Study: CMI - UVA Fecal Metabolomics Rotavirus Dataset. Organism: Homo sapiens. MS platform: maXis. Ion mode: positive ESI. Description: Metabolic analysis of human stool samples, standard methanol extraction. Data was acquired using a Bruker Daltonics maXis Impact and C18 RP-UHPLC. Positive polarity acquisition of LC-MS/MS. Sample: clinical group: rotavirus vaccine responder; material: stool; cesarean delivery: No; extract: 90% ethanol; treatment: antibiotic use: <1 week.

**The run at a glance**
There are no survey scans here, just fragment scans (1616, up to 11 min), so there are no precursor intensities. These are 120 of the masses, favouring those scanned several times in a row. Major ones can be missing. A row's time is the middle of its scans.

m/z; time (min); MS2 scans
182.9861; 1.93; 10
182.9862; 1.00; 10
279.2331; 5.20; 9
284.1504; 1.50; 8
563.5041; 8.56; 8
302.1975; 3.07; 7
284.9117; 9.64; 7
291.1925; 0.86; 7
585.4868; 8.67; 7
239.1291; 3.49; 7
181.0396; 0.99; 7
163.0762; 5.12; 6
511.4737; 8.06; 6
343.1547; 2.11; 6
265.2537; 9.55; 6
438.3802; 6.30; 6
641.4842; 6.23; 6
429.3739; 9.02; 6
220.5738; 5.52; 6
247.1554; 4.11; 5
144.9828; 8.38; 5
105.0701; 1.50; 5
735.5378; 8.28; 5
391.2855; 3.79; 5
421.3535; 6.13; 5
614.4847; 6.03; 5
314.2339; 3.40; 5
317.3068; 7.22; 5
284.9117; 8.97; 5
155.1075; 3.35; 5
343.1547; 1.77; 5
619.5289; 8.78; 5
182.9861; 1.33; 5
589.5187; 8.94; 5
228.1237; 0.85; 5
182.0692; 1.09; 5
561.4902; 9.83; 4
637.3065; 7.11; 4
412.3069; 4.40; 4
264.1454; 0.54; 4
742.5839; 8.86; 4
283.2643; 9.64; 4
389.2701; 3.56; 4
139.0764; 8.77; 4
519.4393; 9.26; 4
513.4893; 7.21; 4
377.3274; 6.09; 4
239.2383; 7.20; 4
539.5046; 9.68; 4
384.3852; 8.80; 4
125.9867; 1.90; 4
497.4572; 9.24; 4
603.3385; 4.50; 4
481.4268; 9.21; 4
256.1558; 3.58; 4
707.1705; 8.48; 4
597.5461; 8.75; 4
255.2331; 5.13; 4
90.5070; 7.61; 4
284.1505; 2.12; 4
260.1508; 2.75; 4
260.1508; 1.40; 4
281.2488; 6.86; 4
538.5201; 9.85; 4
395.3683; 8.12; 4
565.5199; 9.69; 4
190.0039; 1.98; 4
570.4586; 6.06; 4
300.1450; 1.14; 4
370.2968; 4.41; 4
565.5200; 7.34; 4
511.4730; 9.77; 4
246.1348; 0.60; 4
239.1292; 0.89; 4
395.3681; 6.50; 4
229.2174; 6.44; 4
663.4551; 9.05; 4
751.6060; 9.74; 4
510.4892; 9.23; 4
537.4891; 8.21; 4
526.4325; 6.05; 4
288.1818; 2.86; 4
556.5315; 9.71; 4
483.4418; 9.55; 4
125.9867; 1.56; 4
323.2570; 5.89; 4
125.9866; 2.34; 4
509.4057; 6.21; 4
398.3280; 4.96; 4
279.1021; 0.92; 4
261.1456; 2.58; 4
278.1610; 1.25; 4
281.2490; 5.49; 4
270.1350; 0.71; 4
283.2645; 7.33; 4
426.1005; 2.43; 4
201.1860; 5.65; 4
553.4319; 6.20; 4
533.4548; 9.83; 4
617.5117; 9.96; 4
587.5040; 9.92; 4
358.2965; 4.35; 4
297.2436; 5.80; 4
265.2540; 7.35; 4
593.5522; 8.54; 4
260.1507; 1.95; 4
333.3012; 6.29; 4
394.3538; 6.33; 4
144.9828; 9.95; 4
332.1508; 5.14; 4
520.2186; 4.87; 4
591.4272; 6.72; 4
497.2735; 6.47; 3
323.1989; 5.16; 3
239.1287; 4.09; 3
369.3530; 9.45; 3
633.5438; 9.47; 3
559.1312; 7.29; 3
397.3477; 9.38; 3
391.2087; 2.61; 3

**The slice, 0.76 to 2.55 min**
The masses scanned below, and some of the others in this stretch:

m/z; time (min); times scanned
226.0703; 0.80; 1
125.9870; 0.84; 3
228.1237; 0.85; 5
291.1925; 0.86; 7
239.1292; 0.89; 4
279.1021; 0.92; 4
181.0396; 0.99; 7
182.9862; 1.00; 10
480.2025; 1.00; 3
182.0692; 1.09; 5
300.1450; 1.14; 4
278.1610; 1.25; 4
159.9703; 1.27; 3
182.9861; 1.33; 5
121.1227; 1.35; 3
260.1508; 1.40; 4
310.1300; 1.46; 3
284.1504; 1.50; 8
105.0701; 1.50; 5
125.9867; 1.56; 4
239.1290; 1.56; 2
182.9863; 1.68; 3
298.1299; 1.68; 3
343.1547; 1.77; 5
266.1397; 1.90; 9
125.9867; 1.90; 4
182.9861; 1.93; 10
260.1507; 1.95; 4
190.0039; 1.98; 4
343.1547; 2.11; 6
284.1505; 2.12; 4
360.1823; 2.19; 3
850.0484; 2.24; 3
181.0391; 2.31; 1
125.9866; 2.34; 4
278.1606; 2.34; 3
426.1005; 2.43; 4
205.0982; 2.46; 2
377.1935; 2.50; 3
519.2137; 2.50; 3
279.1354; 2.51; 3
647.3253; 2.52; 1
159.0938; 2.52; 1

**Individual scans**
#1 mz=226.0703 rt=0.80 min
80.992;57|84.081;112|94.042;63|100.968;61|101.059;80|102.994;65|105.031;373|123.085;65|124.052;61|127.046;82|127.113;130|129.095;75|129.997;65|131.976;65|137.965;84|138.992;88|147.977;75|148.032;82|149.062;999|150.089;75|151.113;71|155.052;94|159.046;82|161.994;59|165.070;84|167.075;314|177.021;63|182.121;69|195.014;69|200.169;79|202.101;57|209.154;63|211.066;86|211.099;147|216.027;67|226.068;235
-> Best ion formula, uncertain: C8H13NNaO5+. Another ion of the same compound would help confirm this. Much of the strong signal is not assigned to this ion.

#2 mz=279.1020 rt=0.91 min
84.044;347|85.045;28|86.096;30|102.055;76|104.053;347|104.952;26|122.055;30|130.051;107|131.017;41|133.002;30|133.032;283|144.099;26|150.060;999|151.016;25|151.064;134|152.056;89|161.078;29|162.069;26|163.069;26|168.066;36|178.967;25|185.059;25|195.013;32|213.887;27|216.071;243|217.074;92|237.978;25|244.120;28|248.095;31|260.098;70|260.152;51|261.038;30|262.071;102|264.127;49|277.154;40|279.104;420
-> Formula C10H18N2O5S, ion [M+H]+. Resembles gamma-Glutamylmethionine (CSCCC(NC(=O)CCC(N)C(=O)O)C(=O)O) but not peak for peak; possibly an isomer. (Carboxylic acids and derivatives).
Peak assignments:
  84.044 C4H6NO+
  102.055 C4H8NO2+
  104.053 C4H10NS+
  130.051 C5H8NO3+
  131.017 C5H7O2S+
  133.032 C5H9O2S+
  150.060 C5H12NO2S+
  168.066 C8H10NO3+
  216.071 C9H14NO3S+
  279.104 C10H19N2O5S+ precursor

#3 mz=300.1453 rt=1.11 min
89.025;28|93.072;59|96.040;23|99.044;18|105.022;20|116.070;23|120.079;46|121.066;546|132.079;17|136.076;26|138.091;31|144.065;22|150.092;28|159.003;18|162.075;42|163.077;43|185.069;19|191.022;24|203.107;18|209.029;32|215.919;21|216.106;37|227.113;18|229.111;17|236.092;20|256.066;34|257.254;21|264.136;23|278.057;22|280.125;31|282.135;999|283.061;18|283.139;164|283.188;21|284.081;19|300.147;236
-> Ion C14H22NO6+, likely [M+H]+ of C14H21NO6; structure open.
Candidates for C14H21NO6 [M+H]+, with the chance of each:
  Oc1ccc(CCNCC2(O)OCC(O)C(O)C2O)cc1 (in silico) 6%
  OCC1OC(O)(CNCCc2ccc(O)cc2)C(O)C1O (in silico) 5%
  other 89%
Peak assignments:
  121.066 C8H9O+
  163.077 C10H11O2+
  282.135 C14H20NO5+
  300.147 C14H22NO6+ precursor

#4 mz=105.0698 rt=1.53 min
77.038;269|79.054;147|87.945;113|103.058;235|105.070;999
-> Composition C8H9+; not identified further. Class: Unsaturated hydrocarbons.
Peak assignments:
  77.038 C6H5+
  79.054 C6H7+
  105.070 C8H9+ precursor

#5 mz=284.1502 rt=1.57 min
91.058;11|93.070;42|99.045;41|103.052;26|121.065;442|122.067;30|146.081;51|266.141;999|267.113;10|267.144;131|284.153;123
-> Ion C14H22NO5+, likely [M+H]+ of C14H21NO5; structure open.
Peak assignments:
  93.070 C7H9+
  99.045 C5H7O2+
  121.065 C8H9O+
  266.141 C14H20NO4+
  284.153 C14H22NO5+ precursor

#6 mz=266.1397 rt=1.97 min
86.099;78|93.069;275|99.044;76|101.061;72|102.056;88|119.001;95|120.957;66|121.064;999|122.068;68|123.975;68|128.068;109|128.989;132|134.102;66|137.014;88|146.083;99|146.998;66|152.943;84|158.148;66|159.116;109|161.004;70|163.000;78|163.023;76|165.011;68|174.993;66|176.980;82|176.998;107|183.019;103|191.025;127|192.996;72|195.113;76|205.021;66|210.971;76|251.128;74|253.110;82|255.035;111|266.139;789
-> Composition C14H20NO4+; not identified further. A better scan would help confirm this.

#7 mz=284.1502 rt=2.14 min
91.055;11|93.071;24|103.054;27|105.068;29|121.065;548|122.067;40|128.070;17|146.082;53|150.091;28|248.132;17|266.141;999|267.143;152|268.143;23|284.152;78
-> Ion C14H22NO5+, likely [M+H]+ of C14H21NO5; structure open.
Peak assignments:
  121.065 C8H9O+
  146.082 C6H12NO3+
  266.141 C14H20NO4+
  284.152 C14H22NO5+ precursor

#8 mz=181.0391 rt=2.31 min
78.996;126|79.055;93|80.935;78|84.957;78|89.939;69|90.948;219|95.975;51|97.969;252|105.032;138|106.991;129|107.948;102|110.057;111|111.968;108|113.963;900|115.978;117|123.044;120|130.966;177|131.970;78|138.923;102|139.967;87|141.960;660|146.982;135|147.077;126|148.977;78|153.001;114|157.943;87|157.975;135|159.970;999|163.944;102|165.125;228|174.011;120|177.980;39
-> Reads as inorganic or metal-containing ion.

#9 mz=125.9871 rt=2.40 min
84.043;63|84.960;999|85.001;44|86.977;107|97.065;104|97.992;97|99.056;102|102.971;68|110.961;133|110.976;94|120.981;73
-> Reads as inorganic or metal-containing ion.

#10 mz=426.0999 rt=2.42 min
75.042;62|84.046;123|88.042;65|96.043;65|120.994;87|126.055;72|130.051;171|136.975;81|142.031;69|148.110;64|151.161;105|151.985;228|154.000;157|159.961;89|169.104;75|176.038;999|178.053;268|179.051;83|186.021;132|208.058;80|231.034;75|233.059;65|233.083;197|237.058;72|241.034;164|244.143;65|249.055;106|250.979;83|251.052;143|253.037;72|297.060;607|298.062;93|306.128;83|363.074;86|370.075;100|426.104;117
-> Small ions: 130.051 C5H8NO3+.

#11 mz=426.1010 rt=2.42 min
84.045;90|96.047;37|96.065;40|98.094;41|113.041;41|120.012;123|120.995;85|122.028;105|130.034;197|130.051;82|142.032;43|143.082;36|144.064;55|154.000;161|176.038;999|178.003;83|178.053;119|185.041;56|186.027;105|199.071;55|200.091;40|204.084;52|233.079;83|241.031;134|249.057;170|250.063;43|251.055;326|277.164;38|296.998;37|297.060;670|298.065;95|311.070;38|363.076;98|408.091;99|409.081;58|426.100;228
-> Small ions: 130.051 C5H8NO3+, 84.045 C4H6NO+. Formula candidates: C14H24N3O8S2+ 0.40.

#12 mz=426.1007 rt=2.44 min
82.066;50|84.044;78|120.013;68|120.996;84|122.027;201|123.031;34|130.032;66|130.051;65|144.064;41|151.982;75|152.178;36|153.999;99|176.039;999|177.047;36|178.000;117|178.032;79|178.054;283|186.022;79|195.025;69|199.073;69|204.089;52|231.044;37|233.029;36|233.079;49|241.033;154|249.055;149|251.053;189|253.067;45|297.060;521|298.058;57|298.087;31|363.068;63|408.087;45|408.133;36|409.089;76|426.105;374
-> Small ions: 130.051 C5H8NO3+. Formula candidates: C14H24N3O8S2+ 0.44.

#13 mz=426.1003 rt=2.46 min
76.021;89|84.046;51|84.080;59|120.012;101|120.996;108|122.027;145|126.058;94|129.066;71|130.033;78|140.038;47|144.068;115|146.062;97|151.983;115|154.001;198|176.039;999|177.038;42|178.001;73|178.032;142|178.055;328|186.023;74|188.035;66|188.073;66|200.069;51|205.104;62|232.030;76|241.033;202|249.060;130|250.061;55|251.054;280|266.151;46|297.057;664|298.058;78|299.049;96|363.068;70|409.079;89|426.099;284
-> Neutral losses: C5H7NO3 to 297.057. Small ions: 129.066 C5H9N2O2+, 84.080 C5H10N+, 84.046 C4H6NO+.

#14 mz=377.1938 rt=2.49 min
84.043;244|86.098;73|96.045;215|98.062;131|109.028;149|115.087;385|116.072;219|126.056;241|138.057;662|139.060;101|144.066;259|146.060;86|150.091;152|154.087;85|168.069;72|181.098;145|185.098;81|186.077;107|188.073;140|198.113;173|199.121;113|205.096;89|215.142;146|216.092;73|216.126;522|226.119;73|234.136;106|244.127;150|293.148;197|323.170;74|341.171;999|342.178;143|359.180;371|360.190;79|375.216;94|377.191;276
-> Best ion formula, uncertain: C16H29N2O8+.
Peak assignments:
  86.098 C5H12N+
  96.045 C5H6NO+
  109.028 C6H5O2+
  115.087 C5H11N2O+
  126.056 C6H8NO2+
  144.066 C6H10NO3+
  146.060 C9H8NO+
  150.091 C9H12NO+
  154.087 C8H12NO2+
  181.098 C9H13N2O2+
  185.098 C13H13O+
  186.077 C8H12NO4+
  198.113 C10H16NO3+
  216.126 C13H16N2O+•
  234.136 C13H18N2O2+•
  323.170 C14H27O8+
  341.171 C16H25N2O6+
  342.178 C16H26N2O6+•
  377.191 C16H29N2O8+ precursor

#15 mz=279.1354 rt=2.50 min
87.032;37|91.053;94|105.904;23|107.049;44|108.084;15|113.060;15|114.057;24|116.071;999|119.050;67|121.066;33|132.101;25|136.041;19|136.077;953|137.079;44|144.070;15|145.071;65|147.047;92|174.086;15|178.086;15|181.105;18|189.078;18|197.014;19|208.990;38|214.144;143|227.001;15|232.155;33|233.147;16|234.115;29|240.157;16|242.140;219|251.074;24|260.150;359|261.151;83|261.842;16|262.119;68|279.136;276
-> [M+H]+ of C14H18N2O4; a weak lead is tyrosyl-proline, NC(Cc1ccc(O)cc1)C(=O)N1CCCC1C(=O)O or something close to it. Class: Carboxylic acids and derivatives.
Peak assignments:
  107.049 C7H7O+
  116.071 C5H10NO2+
  119.050 C8H7O+
  136.077 C8H10NO+
  279.136 C14H19N2O4+ precursor

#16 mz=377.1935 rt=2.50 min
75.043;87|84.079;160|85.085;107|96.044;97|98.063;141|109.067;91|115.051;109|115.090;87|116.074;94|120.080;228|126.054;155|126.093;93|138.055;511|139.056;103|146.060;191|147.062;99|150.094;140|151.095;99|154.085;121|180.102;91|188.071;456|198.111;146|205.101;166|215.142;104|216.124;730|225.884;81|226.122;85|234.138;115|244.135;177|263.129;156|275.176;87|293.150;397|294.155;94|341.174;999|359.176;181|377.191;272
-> Ion C16H29N2O8+, likely [M+H]+ of C16H28N2O8; structure open. A better scan would help confirm this.
Peak assignments:
  75.043 C3H7O2+
  96.044 C5H6NO+
  115.051 C4H7N2O2+
  138.055 C7H8NO2+
  146.060 C9H8NO+
  180.102 C10H14NO2+
  188.071 C11H10NO2+
  216.124 C10H18NO4+
  234.138 C13H18N2O2+•
  244.135 C15H18NO2+
  263.129 C15H19O4+
  293.150 C15H21N2O4+
  341.174 C16H25N2O6+
  377.191 C16H29N2O8+ precursor

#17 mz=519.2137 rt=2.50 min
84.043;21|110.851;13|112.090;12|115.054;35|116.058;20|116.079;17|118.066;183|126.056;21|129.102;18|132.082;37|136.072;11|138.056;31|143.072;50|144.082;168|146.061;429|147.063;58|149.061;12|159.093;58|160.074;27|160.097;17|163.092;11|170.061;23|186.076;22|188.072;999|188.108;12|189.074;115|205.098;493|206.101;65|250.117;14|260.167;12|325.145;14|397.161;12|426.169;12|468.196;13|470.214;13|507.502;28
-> Small ions: 159.093 C10H11N2+, 144.082 C10H10N+, 118.066 C8H8N+.

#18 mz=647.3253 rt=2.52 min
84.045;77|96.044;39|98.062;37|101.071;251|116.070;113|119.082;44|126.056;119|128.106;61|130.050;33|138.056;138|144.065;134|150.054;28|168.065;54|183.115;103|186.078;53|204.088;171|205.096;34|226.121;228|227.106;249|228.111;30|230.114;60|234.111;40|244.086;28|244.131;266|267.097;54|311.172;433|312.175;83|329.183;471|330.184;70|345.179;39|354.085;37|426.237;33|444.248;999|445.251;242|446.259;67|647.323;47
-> Neutral losses: C8H13NO5 to 444.248. Small ions: 138.056 C7H8NO2+, 126.056 C6H8NO2+, 116.070 C5H10NO2+, 101.071 C4H9N2O+, 84.045 C4H6NO+.

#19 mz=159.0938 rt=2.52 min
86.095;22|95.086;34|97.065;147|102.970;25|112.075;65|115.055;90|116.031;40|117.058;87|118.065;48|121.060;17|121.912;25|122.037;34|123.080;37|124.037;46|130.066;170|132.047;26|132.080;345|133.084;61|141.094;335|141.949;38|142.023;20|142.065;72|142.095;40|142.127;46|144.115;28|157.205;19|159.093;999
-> Small ions: 130.066 C9H8N+, 115.055 C9H7+, 95.086 C7H11+. Often a marker: 130.066 (indole methylene); isomers are possible.

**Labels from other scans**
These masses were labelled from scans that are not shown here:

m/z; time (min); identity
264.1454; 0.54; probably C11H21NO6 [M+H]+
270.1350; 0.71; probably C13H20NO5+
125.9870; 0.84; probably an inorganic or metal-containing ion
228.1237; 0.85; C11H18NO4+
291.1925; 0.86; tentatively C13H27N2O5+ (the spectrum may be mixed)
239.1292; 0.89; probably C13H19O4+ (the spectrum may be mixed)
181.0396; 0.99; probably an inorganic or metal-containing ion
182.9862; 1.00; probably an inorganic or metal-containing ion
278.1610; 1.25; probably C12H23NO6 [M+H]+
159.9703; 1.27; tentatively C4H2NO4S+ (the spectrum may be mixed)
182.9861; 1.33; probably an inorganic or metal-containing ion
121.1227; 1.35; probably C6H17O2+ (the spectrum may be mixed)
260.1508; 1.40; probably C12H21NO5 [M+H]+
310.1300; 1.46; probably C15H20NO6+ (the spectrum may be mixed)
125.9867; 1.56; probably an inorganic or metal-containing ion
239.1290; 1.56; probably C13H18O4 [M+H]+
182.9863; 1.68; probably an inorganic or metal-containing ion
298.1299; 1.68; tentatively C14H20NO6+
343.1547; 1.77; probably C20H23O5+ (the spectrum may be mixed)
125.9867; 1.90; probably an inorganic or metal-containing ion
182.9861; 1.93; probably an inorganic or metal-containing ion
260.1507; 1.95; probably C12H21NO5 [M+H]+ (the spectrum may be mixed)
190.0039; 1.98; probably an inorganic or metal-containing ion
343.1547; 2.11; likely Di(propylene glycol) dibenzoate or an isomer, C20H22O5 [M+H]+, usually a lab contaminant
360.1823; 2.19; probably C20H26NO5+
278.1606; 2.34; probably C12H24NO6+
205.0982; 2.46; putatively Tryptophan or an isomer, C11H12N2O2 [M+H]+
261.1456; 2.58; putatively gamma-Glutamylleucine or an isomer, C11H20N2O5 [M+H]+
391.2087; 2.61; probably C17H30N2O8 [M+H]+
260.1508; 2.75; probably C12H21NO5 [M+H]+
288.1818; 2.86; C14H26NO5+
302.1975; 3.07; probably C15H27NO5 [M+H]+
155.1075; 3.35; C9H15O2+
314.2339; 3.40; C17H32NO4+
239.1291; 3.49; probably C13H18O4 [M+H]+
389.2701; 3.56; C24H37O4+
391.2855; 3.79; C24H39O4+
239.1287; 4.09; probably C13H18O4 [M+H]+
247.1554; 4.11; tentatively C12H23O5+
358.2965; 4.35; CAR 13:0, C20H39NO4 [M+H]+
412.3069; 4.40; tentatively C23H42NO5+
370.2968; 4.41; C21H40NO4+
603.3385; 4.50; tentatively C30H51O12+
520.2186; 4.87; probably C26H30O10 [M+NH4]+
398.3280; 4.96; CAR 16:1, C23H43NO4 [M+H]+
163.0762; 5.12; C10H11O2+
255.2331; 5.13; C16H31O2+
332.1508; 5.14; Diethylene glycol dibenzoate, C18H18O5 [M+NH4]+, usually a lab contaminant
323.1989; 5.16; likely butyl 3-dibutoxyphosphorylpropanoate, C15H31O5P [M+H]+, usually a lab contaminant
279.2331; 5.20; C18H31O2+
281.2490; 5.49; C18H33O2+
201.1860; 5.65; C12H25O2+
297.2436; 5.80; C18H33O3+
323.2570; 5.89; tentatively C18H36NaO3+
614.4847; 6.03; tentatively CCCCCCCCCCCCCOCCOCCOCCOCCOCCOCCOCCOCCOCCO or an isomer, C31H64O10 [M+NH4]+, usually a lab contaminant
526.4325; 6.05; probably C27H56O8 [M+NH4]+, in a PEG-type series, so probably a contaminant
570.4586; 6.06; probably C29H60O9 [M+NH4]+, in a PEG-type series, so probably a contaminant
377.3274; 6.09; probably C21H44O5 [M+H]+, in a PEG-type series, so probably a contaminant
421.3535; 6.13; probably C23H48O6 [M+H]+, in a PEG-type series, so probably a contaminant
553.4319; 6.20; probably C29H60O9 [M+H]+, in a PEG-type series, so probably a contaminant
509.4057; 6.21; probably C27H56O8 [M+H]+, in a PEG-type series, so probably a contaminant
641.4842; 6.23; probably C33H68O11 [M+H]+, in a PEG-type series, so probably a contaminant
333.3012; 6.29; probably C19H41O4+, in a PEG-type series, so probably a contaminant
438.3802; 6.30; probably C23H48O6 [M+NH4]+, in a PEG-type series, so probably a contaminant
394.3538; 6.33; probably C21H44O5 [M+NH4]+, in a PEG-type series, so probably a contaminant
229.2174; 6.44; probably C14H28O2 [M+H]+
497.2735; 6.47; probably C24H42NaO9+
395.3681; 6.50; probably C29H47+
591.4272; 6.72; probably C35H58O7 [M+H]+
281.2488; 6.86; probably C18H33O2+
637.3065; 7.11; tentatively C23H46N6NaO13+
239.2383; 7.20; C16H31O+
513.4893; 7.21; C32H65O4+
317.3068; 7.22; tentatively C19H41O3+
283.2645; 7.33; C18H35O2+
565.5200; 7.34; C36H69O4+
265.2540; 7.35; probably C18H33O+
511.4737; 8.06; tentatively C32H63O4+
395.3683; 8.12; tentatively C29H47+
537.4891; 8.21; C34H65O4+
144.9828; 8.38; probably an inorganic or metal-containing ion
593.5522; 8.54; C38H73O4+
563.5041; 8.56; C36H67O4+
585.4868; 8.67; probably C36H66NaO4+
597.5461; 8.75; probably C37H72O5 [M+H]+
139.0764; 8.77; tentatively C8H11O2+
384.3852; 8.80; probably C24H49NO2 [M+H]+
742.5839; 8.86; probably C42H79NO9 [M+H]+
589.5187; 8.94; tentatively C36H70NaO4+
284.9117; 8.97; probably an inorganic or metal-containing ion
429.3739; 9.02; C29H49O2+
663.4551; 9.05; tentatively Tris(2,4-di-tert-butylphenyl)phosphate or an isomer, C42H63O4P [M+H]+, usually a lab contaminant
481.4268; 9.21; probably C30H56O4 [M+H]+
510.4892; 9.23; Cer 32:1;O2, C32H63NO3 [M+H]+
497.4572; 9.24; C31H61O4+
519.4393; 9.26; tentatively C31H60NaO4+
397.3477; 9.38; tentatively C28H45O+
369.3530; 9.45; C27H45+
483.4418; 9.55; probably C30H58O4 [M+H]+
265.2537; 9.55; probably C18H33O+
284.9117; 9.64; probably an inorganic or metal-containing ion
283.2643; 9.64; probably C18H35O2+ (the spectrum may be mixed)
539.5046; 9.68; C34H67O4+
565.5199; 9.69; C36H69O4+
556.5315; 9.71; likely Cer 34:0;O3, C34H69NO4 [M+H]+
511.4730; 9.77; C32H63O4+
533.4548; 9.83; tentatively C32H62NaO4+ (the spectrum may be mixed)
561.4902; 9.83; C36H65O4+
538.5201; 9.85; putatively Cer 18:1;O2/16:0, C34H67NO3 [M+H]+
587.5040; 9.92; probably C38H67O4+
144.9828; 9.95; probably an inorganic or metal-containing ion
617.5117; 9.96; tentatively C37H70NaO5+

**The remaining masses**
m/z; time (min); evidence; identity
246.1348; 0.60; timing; probably [M+H-H2O]+ of the molecule that gives 264.1454 (C11H21NO6)
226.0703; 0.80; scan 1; tentatively C8H13NNaO5+ (the spectrum may be mixed)
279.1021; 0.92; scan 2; tentatively gamma-Glutamylmethionine or an isomer, C10H18N2O5S [M+H]+
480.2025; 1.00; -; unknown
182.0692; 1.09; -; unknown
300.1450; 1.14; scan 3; probably C14H21NO6 [M+H]+
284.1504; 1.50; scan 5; probably C14H21NO5 [M+H]+
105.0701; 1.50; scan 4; C8H9+
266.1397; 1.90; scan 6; probably C14H20NO4+
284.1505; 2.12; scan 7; probably C14H21NO5 [M+H]+
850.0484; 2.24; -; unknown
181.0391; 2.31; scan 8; probably an inorganic or metal-containing ion
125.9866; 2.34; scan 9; probably an inorganic or metal-containing ion
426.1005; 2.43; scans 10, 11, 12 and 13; unknown
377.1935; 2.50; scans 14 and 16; probably C16H28N2O8 [M+H]+
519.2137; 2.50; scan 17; unknown
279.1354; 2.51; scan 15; tentatively tyrosyl-proline or an isomer, C14H18N2O4 [M+H]+
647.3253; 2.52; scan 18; unknown
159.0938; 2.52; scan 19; unknown
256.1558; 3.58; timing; probably [M+NH4]+ of the molecule that gives 239.1291 (C13H18O4)
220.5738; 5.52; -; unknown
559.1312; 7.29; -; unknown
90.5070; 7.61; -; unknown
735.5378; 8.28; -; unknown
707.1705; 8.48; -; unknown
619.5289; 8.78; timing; probably [M+Na]+ of the molecule that gives 597.5461 (C37H72O5)
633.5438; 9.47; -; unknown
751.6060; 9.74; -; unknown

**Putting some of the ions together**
- At 0.54 min, 2 masses probably come from one molecule, C11H21NO6: 264.1454 [M+H]+ and 246.1348 [M+H-H2O]+.
- At 3.49 min, 2 masses probably come from one molecule, C13H18O4: 239.1291 [M+H]+ and 256.1558 [M+NH4]+.
- At 8.75 min, 2 masses probably come from one molecule, C37H72O5: 597.5461 [M+H]+ and 619.5289 [M+Na]+.